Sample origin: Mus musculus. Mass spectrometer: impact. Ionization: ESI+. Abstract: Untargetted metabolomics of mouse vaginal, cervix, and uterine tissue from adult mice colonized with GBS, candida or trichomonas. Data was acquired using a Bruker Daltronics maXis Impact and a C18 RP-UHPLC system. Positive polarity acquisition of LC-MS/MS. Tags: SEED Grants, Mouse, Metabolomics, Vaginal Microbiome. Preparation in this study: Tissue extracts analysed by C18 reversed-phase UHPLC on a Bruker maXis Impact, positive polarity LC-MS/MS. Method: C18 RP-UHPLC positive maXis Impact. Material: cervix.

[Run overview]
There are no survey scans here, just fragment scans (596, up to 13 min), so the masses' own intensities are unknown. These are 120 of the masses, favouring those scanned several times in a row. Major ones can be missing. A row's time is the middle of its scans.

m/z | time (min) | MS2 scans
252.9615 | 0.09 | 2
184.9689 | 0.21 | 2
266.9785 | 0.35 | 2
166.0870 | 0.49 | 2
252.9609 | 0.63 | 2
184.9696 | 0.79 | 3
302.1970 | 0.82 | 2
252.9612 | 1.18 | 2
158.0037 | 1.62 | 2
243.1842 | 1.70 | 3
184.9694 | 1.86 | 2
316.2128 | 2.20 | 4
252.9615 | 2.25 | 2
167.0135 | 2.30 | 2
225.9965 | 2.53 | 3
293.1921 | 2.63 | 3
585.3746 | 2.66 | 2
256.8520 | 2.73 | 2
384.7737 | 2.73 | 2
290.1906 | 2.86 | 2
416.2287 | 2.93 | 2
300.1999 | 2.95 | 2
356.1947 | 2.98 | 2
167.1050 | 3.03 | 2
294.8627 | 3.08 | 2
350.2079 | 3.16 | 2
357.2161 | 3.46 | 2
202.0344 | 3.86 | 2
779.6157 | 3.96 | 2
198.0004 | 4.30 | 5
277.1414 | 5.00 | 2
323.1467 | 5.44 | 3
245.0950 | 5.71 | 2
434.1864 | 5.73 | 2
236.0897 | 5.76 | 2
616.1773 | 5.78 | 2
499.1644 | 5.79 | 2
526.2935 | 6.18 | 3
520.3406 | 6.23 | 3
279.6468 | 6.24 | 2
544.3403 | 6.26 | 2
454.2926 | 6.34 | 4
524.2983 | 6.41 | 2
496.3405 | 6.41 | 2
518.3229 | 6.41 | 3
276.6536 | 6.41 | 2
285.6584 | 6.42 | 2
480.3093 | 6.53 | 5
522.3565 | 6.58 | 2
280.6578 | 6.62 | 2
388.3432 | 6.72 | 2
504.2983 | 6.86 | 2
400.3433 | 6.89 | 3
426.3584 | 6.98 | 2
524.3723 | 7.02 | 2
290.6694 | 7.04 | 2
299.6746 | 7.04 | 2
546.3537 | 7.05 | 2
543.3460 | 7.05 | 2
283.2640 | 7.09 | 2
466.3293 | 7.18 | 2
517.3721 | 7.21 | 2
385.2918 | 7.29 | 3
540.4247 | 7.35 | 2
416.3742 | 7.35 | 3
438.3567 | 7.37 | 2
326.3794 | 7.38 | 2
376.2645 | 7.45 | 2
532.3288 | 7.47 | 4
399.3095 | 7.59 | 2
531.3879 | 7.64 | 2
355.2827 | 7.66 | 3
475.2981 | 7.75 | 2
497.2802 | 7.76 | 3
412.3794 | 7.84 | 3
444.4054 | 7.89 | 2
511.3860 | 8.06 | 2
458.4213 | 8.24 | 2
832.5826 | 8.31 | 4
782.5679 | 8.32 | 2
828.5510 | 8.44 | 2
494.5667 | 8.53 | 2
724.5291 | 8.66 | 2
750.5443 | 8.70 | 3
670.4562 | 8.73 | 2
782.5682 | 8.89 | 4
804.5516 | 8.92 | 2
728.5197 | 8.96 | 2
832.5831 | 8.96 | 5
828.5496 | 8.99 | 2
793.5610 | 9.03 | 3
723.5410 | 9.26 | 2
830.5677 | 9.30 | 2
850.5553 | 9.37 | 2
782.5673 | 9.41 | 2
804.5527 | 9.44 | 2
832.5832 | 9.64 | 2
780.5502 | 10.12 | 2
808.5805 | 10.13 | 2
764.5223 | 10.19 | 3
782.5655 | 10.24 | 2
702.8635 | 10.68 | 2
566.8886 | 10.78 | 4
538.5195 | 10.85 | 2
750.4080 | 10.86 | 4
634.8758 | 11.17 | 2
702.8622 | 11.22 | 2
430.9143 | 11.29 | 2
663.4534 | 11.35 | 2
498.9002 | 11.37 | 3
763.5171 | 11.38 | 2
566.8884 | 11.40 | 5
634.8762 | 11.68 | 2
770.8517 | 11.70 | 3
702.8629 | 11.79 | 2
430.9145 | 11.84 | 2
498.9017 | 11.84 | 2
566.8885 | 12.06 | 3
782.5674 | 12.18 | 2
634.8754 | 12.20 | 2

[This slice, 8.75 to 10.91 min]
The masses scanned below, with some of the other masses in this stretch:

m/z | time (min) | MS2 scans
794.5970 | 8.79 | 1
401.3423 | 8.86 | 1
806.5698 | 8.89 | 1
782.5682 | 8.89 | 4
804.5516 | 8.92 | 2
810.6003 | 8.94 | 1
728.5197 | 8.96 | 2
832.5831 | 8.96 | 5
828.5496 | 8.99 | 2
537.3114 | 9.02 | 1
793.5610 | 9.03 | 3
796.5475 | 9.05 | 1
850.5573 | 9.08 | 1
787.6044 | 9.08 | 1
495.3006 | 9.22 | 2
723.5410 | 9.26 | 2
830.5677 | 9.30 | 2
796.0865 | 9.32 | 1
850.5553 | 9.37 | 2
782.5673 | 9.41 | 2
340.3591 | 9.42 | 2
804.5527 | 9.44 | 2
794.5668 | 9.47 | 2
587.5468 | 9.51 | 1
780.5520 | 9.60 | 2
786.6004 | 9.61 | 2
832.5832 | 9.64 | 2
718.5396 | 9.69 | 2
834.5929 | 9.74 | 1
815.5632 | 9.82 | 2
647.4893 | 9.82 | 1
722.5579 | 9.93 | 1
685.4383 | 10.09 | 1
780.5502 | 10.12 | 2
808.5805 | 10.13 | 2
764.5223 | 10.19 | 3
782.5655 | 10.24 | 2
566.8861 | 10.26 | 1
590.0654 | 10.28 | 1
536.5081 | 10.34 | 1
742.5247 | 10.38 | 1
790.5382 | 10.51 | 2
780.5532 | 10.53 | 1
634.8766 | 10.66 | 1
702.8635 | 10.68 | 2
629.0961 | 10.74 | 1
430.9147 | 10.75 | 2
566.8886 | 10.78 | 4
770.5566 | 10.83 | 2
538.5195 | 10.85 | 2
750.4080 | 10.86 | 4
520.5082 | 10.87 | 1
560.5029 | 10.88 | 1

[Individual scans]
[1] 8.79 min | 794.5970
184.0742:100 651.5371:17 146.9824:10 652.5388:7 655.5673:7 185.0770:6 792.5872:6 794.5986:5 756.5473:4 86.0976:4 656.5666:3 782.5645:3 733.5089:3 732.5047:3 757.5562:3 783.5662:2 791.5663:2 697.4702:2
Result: A weak lead: PC 34:0;O2, C42H84NO10P, [M+H]+. This scan alone may not settle the call.
Fragment ions:
  184.0742 C5H15NO4P+
  794.5986 precursor

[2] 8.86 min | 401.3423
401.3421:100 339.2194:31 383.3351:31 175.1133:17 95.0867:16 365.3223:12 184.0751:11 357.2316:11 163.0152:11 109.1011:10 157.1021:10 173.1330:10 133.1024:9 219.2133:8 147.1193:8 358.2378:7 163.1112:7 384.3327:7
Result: Precursor loses 2 H2O to 365.3223. Fragments with one fitting formula: 173.1330 C13H17+, 157.1021 C12H13+, 133.1024 C10H13+, 109.1011 C8H13+, 95.0867 C7H11+.

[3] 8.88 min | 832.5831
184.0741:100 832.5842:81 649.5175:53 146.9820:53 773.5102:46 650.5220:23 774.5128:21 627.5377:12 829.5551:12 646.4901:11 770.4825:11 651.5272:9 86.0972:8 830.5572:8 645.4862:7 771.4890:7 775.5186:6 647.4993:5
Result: Tentative composition C46H84NNaO8P+. Likely class: Glycerophospholipids.
Fragment ions:
  86.0972 C5H12N+
  146.9820 C2H5NaO4P+
  627.5377 C41H71O4+
  773.5102 C43H75NaO8P+ loss of C3H9N
  832.5842 precursor

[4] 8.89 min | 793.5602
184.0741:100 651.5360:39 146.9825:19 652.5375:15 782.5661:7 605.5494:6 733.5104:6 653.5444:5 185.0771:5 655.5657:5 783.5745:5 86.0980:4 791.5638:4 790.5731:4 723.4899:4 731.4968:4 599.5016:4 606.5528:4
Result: The ion is C45H79NO8P+. What was isolated is the M+1 isotope of that ion.

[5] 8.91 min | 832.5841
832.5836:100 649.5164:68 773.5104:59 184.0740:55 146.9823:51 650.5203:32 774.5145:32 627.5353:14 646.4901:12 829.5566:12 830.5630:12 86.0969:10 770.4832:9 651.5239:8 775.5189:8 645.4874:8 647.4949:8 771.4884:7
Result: Tentative composition C46H84NNaO8P+. Likely class: Glycerophospholipids.
Fragment ions:
  86.0969 C5H12N+
  146.9823 C2H5NaO4P+
  773.5104 C43H75NaO8P+ loss of C3H9N
  832.5836 precursor

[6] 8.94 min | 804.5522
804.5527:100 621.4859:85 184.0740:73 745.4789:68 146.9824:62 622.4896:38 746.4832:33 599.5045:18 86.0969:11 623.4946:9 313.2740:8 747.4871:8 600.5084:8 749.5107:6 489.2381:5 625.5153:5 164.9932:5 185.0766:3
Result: A weak lead: PC 36:4, C44H80NO8P, [M+Na]+.
Fragment ions:
  86.0969 C5H12N+
  146.9824 C2H5NaO4P+
  164.9932 C2H7NaO5P+
  313.2740 C19H37O3+
  489.2381 C25H39NaO6P+
  745.4789 C41H71NaO8P+ loss of C3H9N
  804.5527 precursor

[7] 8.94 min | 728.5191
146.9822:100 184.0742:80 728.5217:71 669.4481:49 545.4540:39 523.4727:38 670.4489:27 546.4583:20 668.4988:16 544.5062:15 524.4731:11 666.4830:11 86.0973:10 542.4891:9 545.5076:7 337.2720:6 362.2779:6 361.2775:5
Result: C38H76NNaO8P+; most likely C38H76NO8P as [M+Na]+. No structure assigned.
Fragment ions:
  86.0973 C5H12N+
  146.9822 C2H5NaO4P+
  337.2720 C19H38NaO3+
  544.5062 C34H67NNaO2+ loss of C4H9O6P
  545.4540 C33H62NaO4+ loss of C5H14NO4P
  666.4830 C36H70NNaO6P+ loss of C2H6O2
  668.4988 C36H72NNaO6P+ loss of C2H4O2
  669.4481 C35H67NaO8P+ loss of C3H9N
  728.5217 precursor

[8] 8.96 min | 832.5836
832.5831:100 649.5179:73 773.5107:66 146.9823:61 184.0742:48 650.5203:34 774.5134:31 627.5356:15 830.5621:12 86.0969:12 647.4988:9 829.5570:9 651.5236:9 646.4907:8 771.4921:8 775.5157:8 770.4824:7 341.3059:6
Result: Tentative composition C46H84NNaO8P+. Likely class: Glycerophospholipids.
Fragment ions:
  86.0969 C5H12N+
  146.9823 C2H5NaO4P+
  341.3059 C21H41O3+
  773.5107 C43H75NaO8P+ loss of C3H9N
  832.5831 precursor

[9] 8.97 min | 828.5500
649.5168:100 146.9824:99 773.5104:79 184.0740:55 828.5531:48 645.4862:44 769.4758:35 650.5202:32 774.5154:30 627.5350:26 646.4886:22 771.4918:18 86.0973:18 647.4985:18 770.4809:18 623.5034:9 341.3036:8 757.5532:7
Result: Tentative composition C46H80NNaO8P+.
Fragment ions:
  86.0973 C5H12N+
  146.9824 C2H5NaO4P+
  828.5531 precursor

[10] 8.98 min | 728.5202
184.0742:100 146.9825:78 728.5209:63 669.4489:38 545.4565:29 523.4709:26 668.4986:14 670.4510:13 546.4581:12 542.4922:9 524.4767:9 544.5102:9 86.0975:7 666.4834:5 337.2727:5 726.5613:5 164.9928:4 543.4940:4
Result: Tentative composition C38H76NNaO8P+.
Fragment ions:
  86.0975 C5H12N+
  146.9825 C2H5NaO4P+
  164.9928 C2H7NaO5P+
  337.2727 C19H38NaO3+
  523.4709 C31H64NaO4+
  666.4834 C36H70NNaO6P+ loss of C2H6O2
  668.4986 C36H72NNaO6P+ loss of C2H4O2
  669.4489 C35H67NaO8P+ loss of C3H9N
  728.5209 precursor

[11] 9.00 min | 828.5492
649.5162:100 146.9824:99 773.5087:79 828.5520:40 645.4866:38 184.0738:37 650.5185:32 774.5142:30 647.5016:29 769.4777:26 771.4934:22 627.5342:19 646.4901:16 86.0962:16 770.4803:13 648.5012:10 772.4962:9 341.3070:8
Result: Tentative composition C46H80NNaO8P+.
Fragment ions:
  86.0962 C5H12N+
  146.9824 C2H5NaO4P+
  341.3070 C21H41O3+
  769.4777 C43H71NaO8P+ loss of C3H9N
  771.4934 C43H73NaO8P+ loss of C3H7N
  773.5087 C43H75NaO8P+ loss of C3H5N
  828.5520 precursor

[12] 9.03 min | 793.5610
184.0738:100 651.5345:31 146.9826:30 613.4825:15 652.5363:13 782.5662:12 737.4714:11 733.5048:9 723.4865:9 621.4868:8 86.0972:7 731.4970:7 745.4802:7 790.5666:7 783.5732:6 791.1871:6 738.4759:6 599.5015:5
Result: Tentative composition C45H79NO8P+. What was isolated is the M+1 isotope of that ion.

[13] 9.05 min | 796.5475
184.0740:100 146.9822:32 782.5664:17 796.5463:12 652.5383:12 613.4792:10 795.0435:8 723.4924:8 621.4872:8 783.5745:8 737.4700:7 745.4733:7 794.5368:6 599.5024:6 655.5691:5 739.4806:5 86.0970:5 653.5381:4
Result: Tentative composition C42H80NNaO9P+.
Fragment ions:
  86.0970 C5H12N+
  146.9822 C2H5NaO4P+
  723.4924 C39H73NaO8P+ loss of C3H7NO
  796.5463 precursor

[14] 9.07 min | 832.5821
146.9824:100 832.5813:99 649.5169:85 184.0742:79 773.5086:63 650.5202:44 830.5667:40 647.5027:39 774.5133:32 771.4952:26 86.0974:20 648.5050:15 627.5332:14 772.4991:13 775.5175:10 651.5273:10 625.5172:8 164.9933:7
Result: Tentative composition C46H84NNaO8P+. Likely class: Glycerophospholipids.
Fragment ions:
  86.0974 C5H12N+
  146.9824 C2H5NaO4P+
  164.9933 C2H7NaO5P+
  627.5332 C39H72NaO4+
  773.5086 C43H75NaO8P+ loss of C3H9N
  832.5813 precursor

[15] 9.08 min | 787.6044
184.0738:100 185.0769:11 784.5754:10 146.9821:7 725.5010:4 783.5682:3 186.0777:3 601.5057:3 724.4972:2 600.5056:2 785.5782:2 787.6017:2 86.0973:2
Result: The ion is C44H85NO8P+. What was isolated is the M+1 isotope of that ion.

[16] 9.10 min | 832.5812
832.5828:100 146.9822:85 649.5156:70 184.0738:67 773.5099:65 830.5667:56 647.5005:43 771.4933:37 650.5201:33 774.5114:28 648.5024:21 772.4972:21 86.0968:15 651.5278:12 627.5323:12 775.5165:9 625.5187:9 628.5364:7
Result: Tentative composition C46H84NNaO8P+.
Fragment ions:
  86.0968 C5H12N+
  146.9822 C2H5NaO4P+
  627.5323 C39H72NaO4+
  773.5099 C43H75NaO8P+ loss of C3H9N
  832.5828 precursor

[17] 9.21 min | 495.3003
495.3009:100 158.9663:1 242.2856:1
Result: The ion is C29H45NaO3P+. This ion alone may not settle the call.

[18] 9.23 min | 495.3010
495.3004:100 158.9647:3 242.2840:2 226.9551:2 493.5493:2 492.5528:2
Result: The ion is C29H45NaO3P+. This ion alone may not settle the call.

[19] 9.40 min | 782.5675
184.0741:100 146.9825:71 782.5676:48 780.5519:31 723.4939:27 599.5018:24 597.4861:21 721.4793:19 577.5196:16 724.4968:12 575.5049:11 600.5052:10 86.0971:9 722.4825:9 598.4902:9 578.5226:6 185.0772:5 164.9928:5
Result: Tentative composition C42H82NNaO8P+. Likely class: Glycerophospholipids.
Fragment ions:
  86.0971 C5H12N+
  146.9825 C2H5NaO4P+
  164.9928 C2H7NaO5P+
  599.5018 C37H68NaO4+ loss of C5H14NO4P
  723.4939 C39H73NaO8P+ loss of C3H9N
  782.5676 precursor

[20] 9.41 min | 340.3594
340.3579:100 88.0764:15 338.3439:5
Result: C22H46NO+; most likely C22H45NO as [M+H]+. No structure assigned. This scan alone may not settle the call.
Fragment ions:
  88.0764 C4H10NO+
  340.3579 precursor
Candidates for C22H45NO [M+H]+, with the chance of each:
  N-octadecylbutanamide, CCCCCCCCCCCCCCCCCCNC(=O)CCC: 0.10
  4-octadecylmorpholine, CCCCCCCCCCCCCCCCCCN1CCOCC1: 0.05
  2-methyl-N-octadecylpropanamide, CCCCCCCCCCCCCCCCCCNC(=O)C(C)C: 0.03
  not listed: 0.82

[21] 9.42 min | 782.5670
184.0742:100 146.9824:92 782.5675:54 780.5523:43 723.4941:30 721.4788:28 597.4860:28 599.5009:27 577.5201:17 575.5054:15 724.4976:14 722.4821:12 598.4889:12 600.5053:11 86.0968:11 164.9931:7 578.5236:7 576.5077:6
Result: Tentative composition C42H82NNaO8P+.
Fragment ions:
  86.0968 C5H12N+
  146.9824 C2H5NaO4P+
  164.9931 C2H7NaO5P+
  599.5009 C37H68NaO4+ loss of C5H14NO4P
  723.4941 C39H73NaO8P+ loss of C3H9N
  782.5675 precursor

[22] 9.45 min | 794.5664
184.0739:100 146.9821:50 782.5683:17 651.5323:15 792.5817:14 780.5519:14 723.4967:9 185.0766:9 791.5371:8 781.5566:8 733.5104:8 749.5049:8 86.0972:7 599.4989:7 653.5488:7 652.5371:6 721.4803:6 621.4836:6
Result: The ion is C45H81NO8P+. This scan alone may not settle the call.
Fragment ions:
  86.0972 C5H12N+
  184.0739 C5H15NO4P+
  651.5323 C36H76O7P+ loss of C9H5NO
  721.4803 C41H70O8P+ loss of C4H11N
  723.4967 C41H72O8P+ loss of C4H9N

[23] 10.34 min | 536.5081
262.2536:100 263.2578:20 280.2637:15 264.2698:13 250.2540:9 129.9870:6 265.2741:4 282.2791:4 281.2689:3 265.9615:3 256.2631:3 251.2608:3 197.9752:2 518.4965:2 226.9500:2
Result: A weak lead: Cer 34:2;O2, C34H65NO3, [M+H]+.
Fragment ions:
  250.2540 C17H32N+
  262.2536 C18H32N+
  264.2698 C18H34N+
  280.2637 C18H34NO+

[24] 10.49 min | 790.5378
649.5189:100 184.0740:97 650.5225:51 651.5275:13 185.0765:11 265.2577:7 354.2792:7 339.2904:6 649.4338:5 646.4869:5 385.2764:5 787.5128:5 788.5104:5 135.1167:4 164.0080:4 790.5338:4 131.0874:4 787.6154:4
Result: The ion is C45H77NO8P+.
Fragment ions:
  135.1167 C10H15+
  184.0740 C5H15NO4P+
  339.2904 C21H39O3+
  385.2764 C25H37O3+
  646.4869 C42H64NO4+
  790.5338 precursor

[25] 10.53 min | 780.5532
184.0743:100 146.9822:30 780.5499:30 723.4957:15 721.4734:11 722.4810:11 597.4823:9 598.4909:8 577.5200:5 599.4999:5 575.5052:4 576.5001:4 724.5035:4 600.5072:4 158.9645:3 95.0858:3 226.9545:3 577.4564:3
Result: Tentative composition C42H80NNaO8P+. Likely class: Glycerophospholipids.
Fragment ions:
  146.9822 C2H5NaO4P+
  723.4957 C39H73NaO8P+ loss of C3H7N
  780.5499 precursor

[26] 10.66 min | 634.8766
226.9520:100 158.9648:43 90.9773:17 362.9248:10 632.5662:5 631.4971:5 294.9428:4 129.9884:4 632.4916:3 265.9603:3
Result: Likely salt cluster ion.

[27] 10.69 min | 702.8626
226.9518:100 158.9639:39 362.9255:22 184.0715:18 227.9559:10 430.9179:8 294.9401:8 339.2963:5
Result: Likely salt cluster ion. This scan alone may not settle the call.

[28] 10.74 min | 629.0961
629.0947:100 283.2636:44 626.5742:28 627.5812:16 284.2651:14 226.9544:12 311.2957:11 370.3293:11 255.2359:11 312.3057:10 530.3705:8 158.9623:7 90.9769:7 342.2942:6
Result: Likely inorganic or metal-containing ion. This scan alone may not settle the call.

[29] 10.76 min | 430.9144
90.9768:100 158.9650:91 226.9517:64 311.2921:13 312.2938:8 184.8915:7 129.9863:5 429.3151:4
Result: Likely salt cluster ion.

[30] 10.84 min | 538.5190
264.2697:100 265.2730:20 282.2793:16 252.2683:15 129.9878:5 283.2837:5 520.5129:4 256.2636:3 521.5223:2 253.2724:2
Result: ceramide; Cer 18:1;O2/16:0; C34H67NO3; [M+H]+.
Fragment ions:
  252.2683 C17H34N+
  264.2697 C18H34N+
  282.2793 C18H36NO+

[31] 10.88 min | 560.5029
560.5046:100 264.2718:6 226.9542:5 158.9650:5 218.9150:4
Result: Elutes with scan 30, and the two masses fit one molecule, C34H67NO3, as [M+H]+ there and [M+Na]+ here. The ion is then C34H67NNaO3+.

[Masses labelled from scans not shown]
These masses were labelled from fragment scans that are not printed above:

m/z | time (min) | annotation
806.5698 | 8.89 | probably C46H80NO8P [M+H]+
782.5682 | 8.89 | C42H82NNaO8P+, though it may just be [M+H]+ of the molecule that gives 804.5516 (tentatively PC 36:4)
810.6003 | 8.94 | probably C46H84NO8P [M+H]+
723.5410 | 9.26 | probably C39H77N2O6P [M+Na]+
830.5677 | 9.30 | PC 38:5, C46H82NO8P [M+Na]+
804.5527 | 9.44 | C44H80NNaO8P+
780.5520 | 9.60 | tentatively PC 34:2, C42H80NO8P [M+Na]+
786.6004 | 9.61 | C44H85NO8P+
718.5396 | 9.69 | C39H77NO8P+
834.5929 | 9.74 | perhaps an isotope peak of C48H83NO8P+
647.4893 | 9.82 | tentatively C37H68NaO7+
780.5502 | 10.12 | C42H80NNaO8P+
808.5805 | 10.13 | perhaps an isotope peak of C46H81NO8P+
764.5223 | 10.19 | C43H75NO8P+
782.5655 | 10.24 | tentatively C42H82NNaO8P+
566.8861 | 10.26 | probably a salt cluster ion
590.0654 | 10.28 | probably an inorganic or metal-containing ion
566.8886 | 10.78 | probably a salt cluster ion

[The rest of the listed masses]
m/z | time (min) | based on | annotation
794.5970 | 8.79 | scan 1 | tentatively PC 34:0;O2, C42H84NO10P [M+H]+
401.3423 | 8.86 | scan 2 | unknown
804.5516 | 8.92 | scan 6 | tentatively PC 36:4, C44H80NO8P [M+Na]+
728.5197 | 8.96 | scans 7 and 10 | probably C38H76NO8P [M+Na]+
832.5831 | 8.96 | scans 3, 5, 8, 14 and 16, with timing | probably [M+Na]+ of the molecule that gives 810.6003 (C46H84NO8P)
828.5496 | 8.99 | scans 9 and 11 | tentatively C46H80NNaO8P+
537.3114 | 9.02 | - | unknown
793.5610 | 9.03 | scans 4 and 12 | perhaps an isotope peak of C45H79NO8P+
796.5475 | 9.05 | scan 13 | tentatively C42H80NNaO9P+
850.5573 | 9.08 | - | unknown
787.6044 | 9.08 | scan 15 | perhaps an isotope peak of C44H85NO8P+
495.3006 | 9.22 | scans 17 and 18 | probably C29H45NaO3P+
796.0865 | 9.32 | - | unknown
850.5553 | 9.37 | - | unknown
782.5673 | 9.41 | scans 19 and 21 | tentatively C42H82NNaO8P+
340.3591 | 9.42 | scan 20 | probably C22H45NO [M+H]+
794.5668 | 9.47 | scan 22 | probably C45H81NO8P+
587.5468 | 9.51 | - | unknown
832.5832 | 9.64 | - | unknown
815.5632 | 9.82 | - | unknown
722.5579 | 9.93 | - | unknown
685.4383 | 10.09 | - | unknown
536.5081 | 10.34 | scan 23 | tentatively Cer 34:2;O2, C34H65NO3 [M+H]+
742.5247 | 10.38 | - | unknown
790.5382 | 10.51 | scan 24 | C45H77NO8P+
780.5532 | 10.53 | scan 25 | tentatively C42H80NNaO8P+
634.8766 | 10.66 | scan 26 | probably a salt cluster ion
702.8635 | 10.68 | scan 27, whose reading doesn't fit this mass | unknown
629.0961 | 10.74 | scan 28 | probably an inorganic or metal-containing ion
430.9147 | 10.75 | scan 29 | probably a salt cluster ion
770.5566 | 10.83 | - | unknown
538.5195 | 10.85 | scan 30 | Cer 18:1;O2/16:0, C34H67NO3 [M+H]+
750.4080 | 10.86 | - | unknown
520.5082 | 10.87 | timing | probably [M+H-H2O]+ of the molecule that gives 538.5195 (Cer 18:1;O2/16:0)
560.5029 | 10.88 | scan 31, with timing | probably [M+Na]+ of the molecule that gives 538.5195 (Cer 18:1;O2/16:0)

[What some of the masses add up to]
- At 8.94 min, 2 masses probably come from one molecule, C46H84NO8P: 810.6003 [M+H]+ and 832.5831 [M+Na]+.
- At 10.85 min, 3 masses probably come from one molecule, Cer 18:1;O2/16:0 (C34H67NO3): 538.5195 [M+H]+, 560.5029 [M+Na]+ and 520.5082 [M+H-H2O]+.